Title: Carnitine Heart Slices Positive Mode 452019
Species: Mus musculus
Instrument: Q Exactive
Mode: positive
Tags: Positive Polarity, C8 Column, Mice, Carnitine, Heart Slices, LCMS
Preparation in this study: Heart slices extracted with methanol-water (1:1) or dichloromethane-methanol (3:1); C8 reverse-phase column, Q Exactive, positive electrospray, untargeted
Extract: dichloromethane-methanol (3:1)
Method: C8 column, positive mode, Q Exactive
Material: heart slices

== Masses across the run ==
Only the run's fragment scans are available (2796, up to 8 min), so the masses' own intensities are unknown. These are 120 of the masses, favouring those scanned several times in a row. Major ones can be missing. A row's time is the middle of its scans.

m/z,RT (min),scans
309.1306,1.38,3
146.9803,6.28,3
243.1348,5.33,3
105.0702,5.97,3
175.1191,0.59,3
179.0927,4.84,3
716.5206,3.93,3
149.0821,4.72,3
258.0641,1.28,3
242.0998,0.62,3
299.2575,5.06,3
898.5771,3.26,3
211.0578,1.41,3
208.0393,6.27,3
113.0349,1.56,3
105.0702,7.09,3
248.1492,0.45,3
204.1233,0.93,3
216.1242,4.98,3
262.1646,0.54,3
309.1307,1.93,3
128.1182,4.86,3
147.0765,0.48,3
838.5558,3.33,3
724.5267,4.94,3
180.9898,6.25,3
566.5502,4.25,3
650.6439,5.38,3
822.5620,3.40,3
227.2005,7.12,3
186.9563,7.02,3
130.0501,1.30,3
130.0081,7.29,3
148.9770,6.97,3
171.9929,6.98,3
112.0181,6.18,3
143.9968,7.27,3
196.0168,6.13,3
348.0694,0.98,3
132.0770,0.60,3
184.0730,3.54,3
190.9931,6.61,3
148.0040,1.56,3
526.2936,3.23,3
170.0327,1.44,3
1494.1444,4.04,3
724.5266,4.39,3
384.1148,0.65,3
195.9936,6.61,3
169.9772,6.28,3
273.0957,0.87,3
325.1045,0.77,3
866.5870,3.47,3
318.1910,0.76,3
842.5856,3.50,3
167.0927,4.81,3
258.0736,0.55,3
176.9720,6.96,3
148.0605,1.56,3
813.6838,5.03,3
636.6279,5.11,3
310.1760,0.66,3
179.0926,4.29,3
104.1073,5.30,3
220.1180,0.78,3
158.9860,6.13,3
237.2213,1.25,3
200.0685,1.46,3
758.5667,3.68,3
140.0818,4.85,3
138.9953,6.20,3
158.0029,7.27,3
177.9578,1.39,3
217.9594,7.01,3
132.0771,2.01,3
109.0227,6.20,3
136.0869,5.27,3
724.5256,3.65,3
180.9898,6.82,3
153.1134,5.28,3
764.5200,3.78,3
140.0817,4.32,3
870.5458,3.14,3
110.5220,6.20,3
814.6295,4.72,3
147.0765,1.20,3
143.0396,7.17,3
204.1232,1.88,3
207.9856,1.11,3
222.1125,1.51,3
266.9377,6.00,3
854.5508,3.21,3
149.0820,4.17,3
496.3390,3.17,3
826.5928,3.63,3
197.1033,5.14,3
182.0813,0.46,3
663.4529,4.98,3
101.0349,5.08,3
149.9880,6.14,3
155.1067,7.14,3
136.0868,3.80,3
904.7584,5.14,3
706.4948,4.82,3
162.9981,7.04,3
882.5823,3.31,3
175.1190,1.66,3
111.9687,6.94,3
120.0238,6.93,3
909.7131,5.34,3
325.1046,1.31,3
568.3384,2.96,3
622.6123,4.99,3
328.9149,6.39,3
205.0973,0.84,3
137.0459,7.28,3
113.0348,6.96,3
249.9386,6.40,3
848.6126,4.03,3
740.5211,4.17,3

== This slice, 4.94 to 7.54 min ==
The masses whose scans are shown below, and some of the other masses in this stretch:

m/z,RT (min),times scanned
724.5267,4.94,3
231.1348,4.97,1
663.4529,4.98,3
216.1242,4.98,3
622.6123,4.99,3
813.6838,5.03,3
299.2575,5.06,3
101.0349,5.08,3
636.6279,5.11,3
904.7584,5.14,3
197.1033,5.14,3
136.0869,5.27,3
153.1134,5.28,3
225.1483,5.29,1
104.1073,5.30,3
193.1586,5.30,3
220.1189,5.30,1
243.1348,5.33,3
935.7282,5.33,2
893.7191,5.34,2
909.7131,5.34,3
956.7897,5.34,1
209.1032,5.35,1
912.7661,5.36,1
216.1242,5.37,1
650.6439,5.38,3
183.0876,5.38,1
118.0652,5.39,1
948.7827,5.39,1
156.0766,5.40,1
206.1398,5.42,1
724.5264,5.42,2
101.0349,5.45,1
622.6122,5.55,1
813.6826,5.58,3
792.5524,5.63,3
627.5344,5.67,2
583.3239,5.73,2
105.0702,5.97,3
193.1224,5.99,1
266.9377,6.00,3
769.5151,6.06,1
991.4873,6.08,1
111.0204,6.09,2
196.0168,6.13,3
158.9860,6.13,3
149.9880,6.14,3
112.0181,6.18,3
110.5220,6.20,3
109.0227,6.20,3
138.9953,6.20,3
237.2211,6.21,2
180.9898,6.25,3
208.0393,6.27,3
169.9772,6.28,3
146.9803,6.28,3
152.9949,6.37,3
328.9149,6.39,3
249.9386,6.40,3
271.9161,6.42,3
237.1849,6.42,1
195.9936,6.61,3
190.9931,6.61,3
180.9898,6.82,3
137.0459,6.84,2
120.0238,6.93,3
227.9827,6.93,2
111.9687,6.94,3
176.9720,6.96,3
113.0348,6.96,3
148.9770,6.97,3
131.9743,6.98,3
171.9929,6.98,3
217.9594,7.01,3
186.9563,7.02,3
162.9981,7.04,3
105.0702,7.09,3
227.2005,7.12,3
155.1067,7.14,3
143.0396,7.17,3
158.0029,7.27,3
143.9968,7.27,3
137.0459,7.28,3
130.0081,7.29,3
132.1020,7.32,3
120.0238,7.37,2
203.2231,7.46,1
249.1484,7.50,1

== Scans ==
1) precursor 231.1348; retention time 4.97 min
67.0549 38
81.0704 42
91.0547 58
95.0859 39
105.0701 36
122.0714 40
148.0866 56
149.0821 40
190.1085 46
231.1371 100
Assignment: Ion formula C13H20NaO2+; adduct and structure open. Another ion of the same compound would help confirm this.
Peaks:
- 67.0549 C5H7+ loss of C8H13NaO2
- 81.0704 C6H9+ loss of C7H11NaO2
- 91.0547 C7H7+ loss of C6H13NaO2
- 95.0859 C7H11+ loss of C6H9NaO2
- 105.0701 C8H9+ loss of C5H11NaO2
- 231.1371 precursor

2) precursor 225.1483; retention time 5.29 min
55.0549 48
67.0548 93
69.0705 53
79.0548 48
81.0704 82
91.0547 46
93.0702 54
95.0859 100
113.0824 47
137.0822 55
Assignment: Likely formula C13H20O3 ([M+H]+, ion C13H21O3+).
Candidates for C13H20O3 [M+H]+, with the chance of each:
- Methyl jasmonate, CCC=CCC1C(=O)CCC1CC(=O)OC, p=0.12
- not listed, p=0.88
Peaks:
- 55.0549 C4H7+ loss of C9H14O3
- 67.0548 C5H7+ loss of C8H14O3
- 69.0705 C5H9+ loss of C8H12O3
- 79.0548 C6H7+ loss of C7H14O3
- 81.0704 C6H9+ loss of C7H12O3
- 91.0547 C7H7+ loss of C6H14O3
- 93.0702 C7H9+ loss of C6H12O3
- 95.0859 C7H11+ loss of C6H10O3

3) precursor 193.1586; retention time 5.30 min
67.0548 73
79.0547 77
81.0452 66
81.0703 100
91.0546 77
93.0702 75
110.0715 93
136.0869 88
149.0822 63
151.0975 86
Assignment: Ion formula C13H21O+; adduct and structure open. Another ion of the same compound would help confirm this.
Peaks:
- 67.0548 C5H7+ loss of C8H14O
- 79.0547 C6H7+ loss of C7H14O
- 81.0703 C6H9+ loss of C7H12O
- 91.0546 C7H7+ loss of C6H14O
- 93.0702 C7H9+ loss of C6H12O

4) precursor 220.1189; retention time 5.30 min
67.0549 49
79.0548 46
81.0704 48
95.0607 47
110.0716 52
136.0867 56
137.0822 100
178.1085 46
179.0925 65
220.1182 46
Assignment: Best ion formula, uncertain: C10H14N5O+. A better scan would help confirm this.
Peaks:
- 67.0549 C5H7+ loss of C5H7N5O
- 79.0548 C6H7+ loss of C4H7N5O
- 81.0704 C6H9+ loss of C4H5N5O
- 95.0607 C5H7N2+ loss of C5H7N3O
- 110.0716 C5H8N3+ loss of C5H6N2O
- 136.0867 C7H10N3+ loss of C3H4N2O
- 137.0822 C6H9N4+ loss of C4H5NO
- 178.1085 C8H12N5+ loss of C2H2O
- 179.0925 C8H11N4O+ loss of C2H3N
- 220.1182 precursor

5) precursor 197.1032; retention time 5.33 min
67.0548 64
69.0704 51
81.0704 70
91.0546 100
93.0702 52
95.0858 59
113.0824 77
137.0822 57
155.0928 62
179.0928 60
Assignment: Likely formula C8H12N4O2 ([M+H]+, ion C8H13N4O2+). A better scan would help confirm this.
Peaks:
- 67.0548 C5H7+ loss of C3H6N4O2
- 69.0704 C5H9+ loss of C3H4N4O2
- 81.0704 C6H9+ loss of C2H4N4O2
- 113.0824 C4H9N4+ loss of C4H4O2
- 137.0822 C6H9N4+ loss of C2H4O2
- 155.0928 C6H11N4O+ loss of C2H2O
- 179.0928 C8H11N4O+ loss of H2O

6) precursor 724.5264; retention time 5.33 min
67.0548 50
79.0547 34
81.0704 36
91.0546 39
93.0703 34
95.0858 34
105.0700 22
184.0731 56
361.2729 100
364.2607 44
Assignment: Ion formula C41H75NO7P+; adduct and structure open. Class: Glycerophospholipids.
Peaks:
- 67.0548 C5H7+
- 79.0547 C6H7+
- 81.0704 C6H9+
- 91.0546 C7H7+
- 93.0703 C7H9+
- 95.0858 C7H11+
- 105.0700 C8H9+
- 364.2607 C18H39NO4P+

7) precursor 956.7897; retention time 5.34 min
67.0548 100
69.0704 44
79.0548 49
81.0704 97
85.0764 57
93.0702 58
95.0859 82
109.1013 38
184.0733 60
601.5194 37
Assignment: By mass alone: 109.1013 C8H13+, 95.0859 C7H11+, 93.0702 C7H9+, 85.0764 C4H9N2+, 81.0704 C6H9+, 79.0548 C6H7+, 69.0704 C5H9+, 67.0548 C5H7+. Formula: undetermined. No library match.

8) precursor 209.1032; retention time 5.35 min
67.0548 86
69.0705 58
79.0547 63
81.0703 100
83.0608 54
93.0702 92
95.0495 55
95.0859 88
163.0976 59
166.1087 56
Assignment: Ion formula C9H13N4O2+; adduct and structure open. A better scan would help confirm this.
Candidates for C9H14N4O3 [M+H-H2O]+, with the chance of each:
- Carnosine, NCCC(=O)NC(Cc1cnc[nH]1)C(=O)O, p=0.18
- not listed, p=0.82
Peaks:
- 67.0548 C5H7+ loss of C4H6N4O2
- 69.0705 C5H9+ loss of C4H4N4O2
- 79.0547 C6H7+ loss of C3H6N4O2
- 81.0703 C6H9+ loss of C3H4N4O2
- 83.0608 C4H7N2+ loss of C5H6N2O2
- 93.0702 C7H9+ loss of C2H4N4O2
- 95.0495 C6H7O+ loss of C3H6N4O
- 95.0859 C7H11+ loss of C2H2N4O2
- 163.0976 C8H11N4+ loss of CH2O2

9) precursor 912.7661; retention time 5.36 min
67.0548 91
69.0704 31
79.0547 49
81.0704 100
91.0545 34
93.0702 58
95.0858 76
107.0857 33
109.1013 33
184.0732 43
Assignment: By mass alone: 109.1013 C8H13+, 107.0857 C8H11+, 95.0858 C7H11+, 93.0702 C7H9+, 91.0545 C7H7+, 81.0704 C6H9+, 79.0547 C6H7+, 69.0704 C5H9+, 67.0548 C5H7+. Commonly read as 91.0545 (benzyl or tropylium), though other structures fit. Formula: undetermined. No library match.

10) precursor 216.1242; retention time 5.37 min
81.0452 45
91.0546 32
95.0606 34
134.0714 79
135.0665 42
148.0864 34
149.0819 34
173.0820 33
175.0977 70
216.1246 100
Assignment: Ion formula C11H14N5+; adduct and structure open. A better scan would help confirm this.
Peaks:
- 81.0452 C4H5N2+ loss of C7H9N3
- 91.0546 C7H7+ loss of C4H7N5
- 95.0606 C5H7N2+ loss of C6H7N3
- 134.0714 C7H8N3+ loss of C4H6N2
- 135.0665 C6H7N4+ loss of C5H7N
- 148.0864 C8H10N3+ loss of C3H4N2
- 149.0819 C7H9N4+ loss of C4H5N
- 173.0820 C9H9N4+ loss of C2H5N
- 175.0977 C9H11N4+ loss of C2H3N
- 216.1246 precursor

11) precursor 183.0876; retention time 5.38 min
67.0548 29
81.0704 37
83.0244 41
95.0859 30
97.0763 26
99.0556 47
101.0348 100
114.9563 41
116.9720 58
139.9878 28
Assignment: Best ion formula, uncertain: C7H11N4O2+. This spectrum alone may not be enough to confirm it.
Peaks:
- 67.0548 C5H7+ loss of C2H4N4O2
- 83.0244 C3H3N2O+ loss of C4H8N2O
- 97.0763 C5H9N2+ loss of C2H2N2O2
- 99.0556 C4H7N2O+ loss of C3H4N2O
- 101.0348 C3H5N2O2+ loss of C4H6N2

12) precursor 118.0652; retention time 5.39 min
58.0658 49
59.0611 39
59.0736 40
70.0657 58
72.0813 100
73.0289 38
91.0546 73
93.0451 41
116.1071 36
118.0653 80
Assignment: Ion formula C8H8N+; adduct and structure open. A better scan would help confirm this.

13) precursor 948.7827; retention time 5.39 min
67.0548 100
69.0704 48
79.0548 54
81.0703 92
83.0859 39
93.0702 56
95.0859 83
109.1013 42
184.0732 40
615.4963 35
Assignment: By mass alone: 109.1013 C8H13+, 95.0859 C7H11+, 93.0702 C7H9+, 83.0859 C6H11+, 81.0703 C6H9+, 79.0548 C6H7+, 69.0704 C5H9+, 67.0548 C5H7+. Formula: undetermined. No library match.

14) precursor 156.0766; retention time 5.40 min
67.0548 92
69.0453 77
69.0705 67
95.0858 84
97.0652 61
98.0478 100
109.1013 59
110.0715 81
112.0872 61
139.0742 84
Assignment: Likely formula C6H9N3O2 ([M+H]+, ion C6H10N3O2+).
Peaks:
- 67.0548 C5H7+ loss of CH3N3O2
- 69.0453 C3H5N2+ loss of C3H5NO2
- 69.0705 C5H9+ loss of CHN3O2
- 110.0715 C5H8N3+ loss of CH2O2
- 112.0872 C5H10N3+ loss of CO2
- 139.0742 C6H9N3O+•

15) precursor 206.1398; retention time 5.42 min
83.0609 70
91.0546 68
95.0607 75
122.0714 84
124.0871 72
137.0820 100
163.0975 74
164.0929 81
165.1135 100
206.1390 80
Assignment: Precursor loses C3H6 to 164.0929. Formula candidates: C10H16N5+, score 0.89. Assuming C10H16N5+: assigned product ions: 165.1135 C8H13N4+, 164.0929 C7H10N5+, 163.0975 C8H11N4+, 137.0820 C6H9N4+, 124.0871 C6H10N3+, 122.0714 C6H8N3+, 95.0607 C5H7N2+, 91.0546 C7H7+, 83.0609 C4H7N2+. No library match.

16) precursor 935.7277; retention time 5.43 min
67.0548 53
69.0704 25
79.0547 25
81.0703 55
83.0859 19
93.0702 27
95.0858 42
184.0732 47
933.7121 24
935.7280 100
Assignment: By mass alone: 95.0858 C7H11+, 93.0702 C7H9+, 83.0859 C6H11+, 81.0703 C6H9+, 79.0547 C6H7+, 69.0704 C5H9+, 67.0548 C5H7+. Formula: undetermined. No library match.

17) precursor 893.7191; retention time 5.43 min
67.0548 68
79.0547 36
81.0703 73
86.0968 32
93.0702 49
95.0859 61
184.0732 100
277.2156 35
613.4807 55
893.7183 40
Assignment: By mass alone: 95.0859 C7H11+, 93.0702 C7H9+, 86.0968 C5H12N+, 81.0703 C6H9+, 79.0547 C6H7+, 67.0548 C5H7+. Formula: undetermined. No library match.

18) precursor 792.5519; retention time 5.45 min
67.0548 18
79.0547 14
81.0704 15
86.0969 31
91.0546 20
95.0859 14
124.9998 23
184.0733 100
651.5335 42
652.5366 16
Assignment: Best ion formula, uncertain: C45H79NO8P+. Class: Glycerophospholipids.
Peaks:
- 67.0548 C5H7+
- 79.0547 C6H7+
- 81.0704 C6H9+
- 86.0969 C5H12N+
- 91.0546 C7H7+
- 95.0859 C7H11+
- 124.9998 C2H6O4P+

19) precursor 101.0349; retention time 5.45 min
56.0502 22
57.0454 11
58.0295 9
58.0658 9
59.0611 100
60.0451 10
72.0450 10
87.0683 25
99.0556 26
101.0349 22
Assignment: Likely formula C3H4N2O2 ([M+H]+, ion C3H5N2O2+). Some main peaks are unassigned, so the spectrum may be mixed.

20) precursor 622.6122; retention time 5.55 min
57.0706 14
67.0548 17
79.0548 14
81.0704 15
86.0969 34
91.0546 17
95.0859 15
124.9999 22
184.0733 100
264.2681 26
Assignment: By mass alone: 95.0859 C7H11+, 91.0546 C7H7+, 86.0969 C5H12N+, 81.0704 C6H9+, 79.0548 C6H7+, 67.0548 C5H7+, 57.0706 C4H9+. Commonly read as 91.0546 (benzyl or tropylium), though other structures fit. Formula: undetermined. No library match.

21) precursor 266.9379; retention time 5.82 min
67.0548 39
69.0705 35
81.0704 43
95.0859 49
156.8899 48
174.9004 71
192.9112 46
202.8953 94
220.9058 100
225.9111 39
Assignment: Likely inorganic or metal-containing ion. A better scan would help confirm this.

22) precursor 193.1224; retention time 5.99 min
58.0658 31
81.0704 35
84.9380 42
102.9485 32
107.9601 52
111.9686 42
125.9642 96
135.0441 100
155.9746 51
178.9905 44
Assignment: Best ion formula, uncertain: C12H17O2+. Some main peaks are unassigned, so the spectrum may be mixed.

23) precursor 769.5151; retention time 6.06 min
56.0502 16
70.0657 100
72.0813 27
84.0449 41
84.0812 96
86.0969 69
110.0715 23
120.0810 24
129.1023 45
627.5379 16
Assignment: By mass alone: 120.0810 C8H10N+, 110.0715 C5H8N3+, 86.0969 C5H12N+, 84.0812 C5H10N+, 84.0449 C4H6NO+, 72.0813 C4H10N+, 70.0657 C4H8N+, 56.0502 C3H6N+. Commonly read as 120.0810 (phenylalanine immonium), 110.0715 (histidine immonium), 84.0812 (lysine or pipecolate immonium), though other structures fit. Formula: undetermined. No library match.

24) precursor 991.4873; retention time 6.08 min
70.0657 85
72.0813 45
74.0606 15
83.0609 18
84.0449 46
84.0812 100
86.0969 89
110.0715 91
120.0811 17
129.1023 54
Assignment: By mass alone: 120.0811 C8H10N+, 110.0715 C5H8N3+, 86.0969 C5H12N+, 84.0812 C5H10N+, 84.0449 C4H6NO+, 83.0609 C4H7N2+, 74.0606 C3H8NO+, 72.0813 C4H10N+, 70.0657 C4H8N+. Commonly read as 120.0811 (phenylalanine immonium), 110.0715 (histidine immonium), 84.0812 (lysine or pipecolate immonium), though other structures fit. Formula: undetermined. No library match.

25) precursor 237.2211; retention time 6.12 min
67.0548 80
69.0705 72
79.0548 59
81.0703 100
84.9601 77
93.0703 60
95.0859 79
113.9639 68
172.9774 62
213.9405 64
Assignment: Likely formula C16H28O ([M+H]+, ion C16H29O+).
Peaks:
- 67.0548 C5H7+ loss of C11H22O
- 69.0705 C5H9+ loss of C11H20O
- 79.0548 C6H7+ loss of C10H22O
- 81.0703 C6H9+ loss of C10H20O
- 93.0703 C7H9+ loss of C9H20O
- 95.0859 C7H11+ loss of C9H18O

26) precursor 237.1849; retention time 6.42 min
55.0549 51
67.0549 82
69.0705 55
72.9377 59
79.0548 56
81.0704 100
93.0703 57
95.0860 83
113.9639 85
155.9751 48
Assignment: Ion formula C15H25O2+; adduct and structure open.
Peaks:
- 55.0549 C4H7+ loss of C11H18O2
- 67.0549 C5H7+ loss of C10H18O2
- 69.0705 C5H9+ loss of C10H16O2
- 79.0548 C6H7+ loss of C9H18O2
- 81.0704 C6H9+ loss of C9H16O2
- 93.0703 C7H9+ loss of C8H16O2
- 95.0860 C7H11+ loss of C8H14O2

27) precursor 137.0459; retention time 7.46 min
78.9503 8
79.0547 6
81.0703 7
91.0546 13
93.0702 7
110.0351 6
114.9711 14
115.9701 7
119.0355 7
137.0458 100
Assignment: Best ion formula, uncertain: C5H5N4O+.

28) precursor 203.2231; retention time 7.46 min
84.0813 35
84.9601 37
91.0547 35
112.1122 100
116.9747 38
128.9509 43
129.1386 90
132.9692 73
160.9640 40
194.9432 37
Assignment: Ion formula C10H27N4+; adduct and structure open. Some main peaks are unassigned, so the spectrum may be mixed.

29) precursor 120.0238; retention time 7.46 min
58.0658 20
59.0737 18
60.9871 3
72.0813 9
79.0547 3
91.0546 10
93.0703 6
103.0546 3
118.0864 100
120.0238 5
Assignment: Formula: undetermined. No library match.

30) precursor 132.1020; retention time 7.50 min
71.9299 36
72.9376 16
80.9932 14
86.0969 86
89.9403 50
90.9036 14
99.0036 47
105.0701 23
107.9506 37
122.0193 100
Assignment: Likely formula C6H13NO2 ([M+H]+, ion C6H14NO2+). Some main peaks are unassigned, so the spectrum may be mixed.

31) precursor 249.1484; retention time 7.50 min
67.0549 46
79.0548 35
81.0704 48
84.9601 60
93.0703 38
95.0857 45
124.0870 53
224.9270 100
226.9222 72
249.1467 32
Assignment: Best ion formula, uncertain: C15H21O3+. This spectrum alone may not be enough to confirm it.

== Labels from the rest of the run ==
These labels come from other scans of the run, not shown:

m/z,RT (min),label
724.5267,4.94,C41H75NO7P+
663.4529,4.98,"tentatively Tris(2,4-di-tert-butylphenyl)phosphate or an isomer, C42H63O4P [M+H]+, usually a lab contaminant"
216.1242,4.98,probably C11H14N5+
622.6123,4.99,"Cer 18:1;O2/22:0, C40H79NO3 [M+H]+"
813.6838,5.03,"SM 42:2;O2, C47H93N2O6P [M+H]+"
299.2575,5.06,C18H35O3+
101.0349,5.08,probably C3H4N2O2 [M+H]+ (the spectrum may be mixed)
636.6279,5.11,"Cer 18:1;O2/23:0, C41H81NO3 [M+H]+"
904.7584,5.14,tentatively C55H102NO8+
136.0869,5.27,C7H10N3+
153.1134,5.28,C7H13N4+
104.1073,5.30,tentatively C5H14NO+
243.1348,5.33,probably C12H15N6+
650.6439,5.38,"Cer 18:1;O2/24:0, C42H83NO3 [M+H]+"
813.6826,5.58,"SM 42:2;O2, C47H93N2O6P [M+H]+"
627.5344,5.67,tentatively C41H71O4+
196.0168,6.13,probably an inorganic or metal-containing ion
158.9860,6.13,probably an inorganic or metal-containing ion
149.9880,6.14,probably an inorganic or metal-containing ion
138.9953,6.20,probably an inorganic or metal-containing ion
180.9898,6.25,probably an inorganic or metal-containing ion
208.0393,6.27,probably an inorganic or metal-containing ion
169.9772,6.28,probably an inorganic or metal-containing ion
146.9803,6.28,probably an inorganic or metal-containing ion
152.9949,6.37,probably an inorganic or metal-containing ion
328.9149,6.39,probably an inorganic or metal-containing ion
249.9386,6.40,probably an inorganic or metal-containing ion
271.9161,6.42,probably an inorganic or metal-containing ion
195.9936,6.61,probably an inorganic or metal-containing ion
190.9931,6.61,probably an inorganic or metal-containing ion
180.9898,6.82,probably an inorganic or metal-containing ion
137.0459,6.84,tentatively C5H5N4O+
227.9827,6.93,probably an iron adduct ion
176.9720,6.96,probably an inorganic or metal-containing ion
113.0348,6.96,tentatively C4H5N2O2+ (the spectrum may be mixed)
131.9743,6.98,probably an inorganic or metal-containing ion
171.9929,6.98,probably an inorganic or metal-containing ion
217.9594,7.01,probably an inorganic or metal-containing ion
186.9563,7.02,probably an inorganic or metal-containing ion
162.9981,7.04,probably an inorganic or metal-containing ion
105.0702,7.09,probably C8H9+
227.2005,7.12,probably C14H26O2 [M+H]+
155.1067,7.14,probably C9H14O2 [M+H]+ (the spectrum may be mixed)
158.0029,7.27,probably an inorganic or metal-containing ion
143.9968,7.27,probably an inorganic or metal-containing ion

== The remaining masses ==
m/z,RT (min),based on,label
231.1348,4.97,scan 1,probably C13H20NaO2+
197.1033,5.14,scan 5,probably C8H12N4O2 [M+H]+
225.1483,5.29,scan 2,probably C13H20O3 [M+H]+
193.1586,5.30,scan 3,probably C13H21O+
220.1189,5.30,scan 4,tentatively C10H14N5O+
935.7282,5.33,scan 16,no label
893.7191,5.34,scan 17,no label
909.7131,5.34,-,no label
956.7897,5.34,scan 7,no label
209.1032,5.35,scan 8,probably C9H13N4O2+
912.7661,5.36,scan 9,no label
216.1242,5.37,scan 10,probably C11H14N5+
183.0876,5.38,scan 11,tentatively C7H11N4O2+
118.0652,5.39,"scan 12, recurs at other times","probably C8H8N+ (perhaps background, or a peak's tail)"
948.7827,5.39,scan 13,no label
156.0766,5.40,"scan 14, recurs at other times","probably C6H9N3O2 [M+H]+ (perhaps background, or a peak's tail)"
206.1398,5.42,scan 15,no label
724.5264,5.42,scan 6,C41H75NO7P+
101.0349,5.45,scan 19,probably C3H4N2O2 [M+H]+ (the spectrum may be mixed)
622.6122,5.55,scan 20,no label
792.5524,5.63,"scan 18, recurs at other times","tentatively C45H79NO8P+ (perhaps background, or a peak's tail)"
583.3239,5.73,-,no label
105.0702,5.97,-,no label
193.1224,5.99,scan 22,tentatively C12H17O2+ (the spectrum may be mixed)
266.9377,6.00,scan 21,probably an inorganic or metal-containing ion
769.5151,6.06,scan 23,no label
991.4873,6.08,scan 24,no label
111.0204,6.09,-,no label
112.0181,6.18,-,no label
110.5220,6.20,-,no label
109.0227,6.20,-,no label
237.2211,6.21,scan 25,probably C16H28O [M+H]+
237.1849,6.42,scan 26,C15H25O2+
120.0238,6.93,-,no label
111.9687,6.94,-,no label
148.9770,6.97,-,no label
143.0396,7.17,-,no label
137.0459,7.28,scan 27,tentatively C5H5N4O+
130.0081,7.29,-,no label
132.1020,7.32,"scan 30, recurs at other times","probably C6H13NO2 [M+H]+ (the spectrum may be mixed) (perhaps background, or a peak's tail)"
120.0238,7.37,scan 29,no label
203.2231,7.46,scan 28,probably C10H27N4+ (the spectrum may be mixed)
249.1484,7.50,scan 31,tentatively C15H21O3+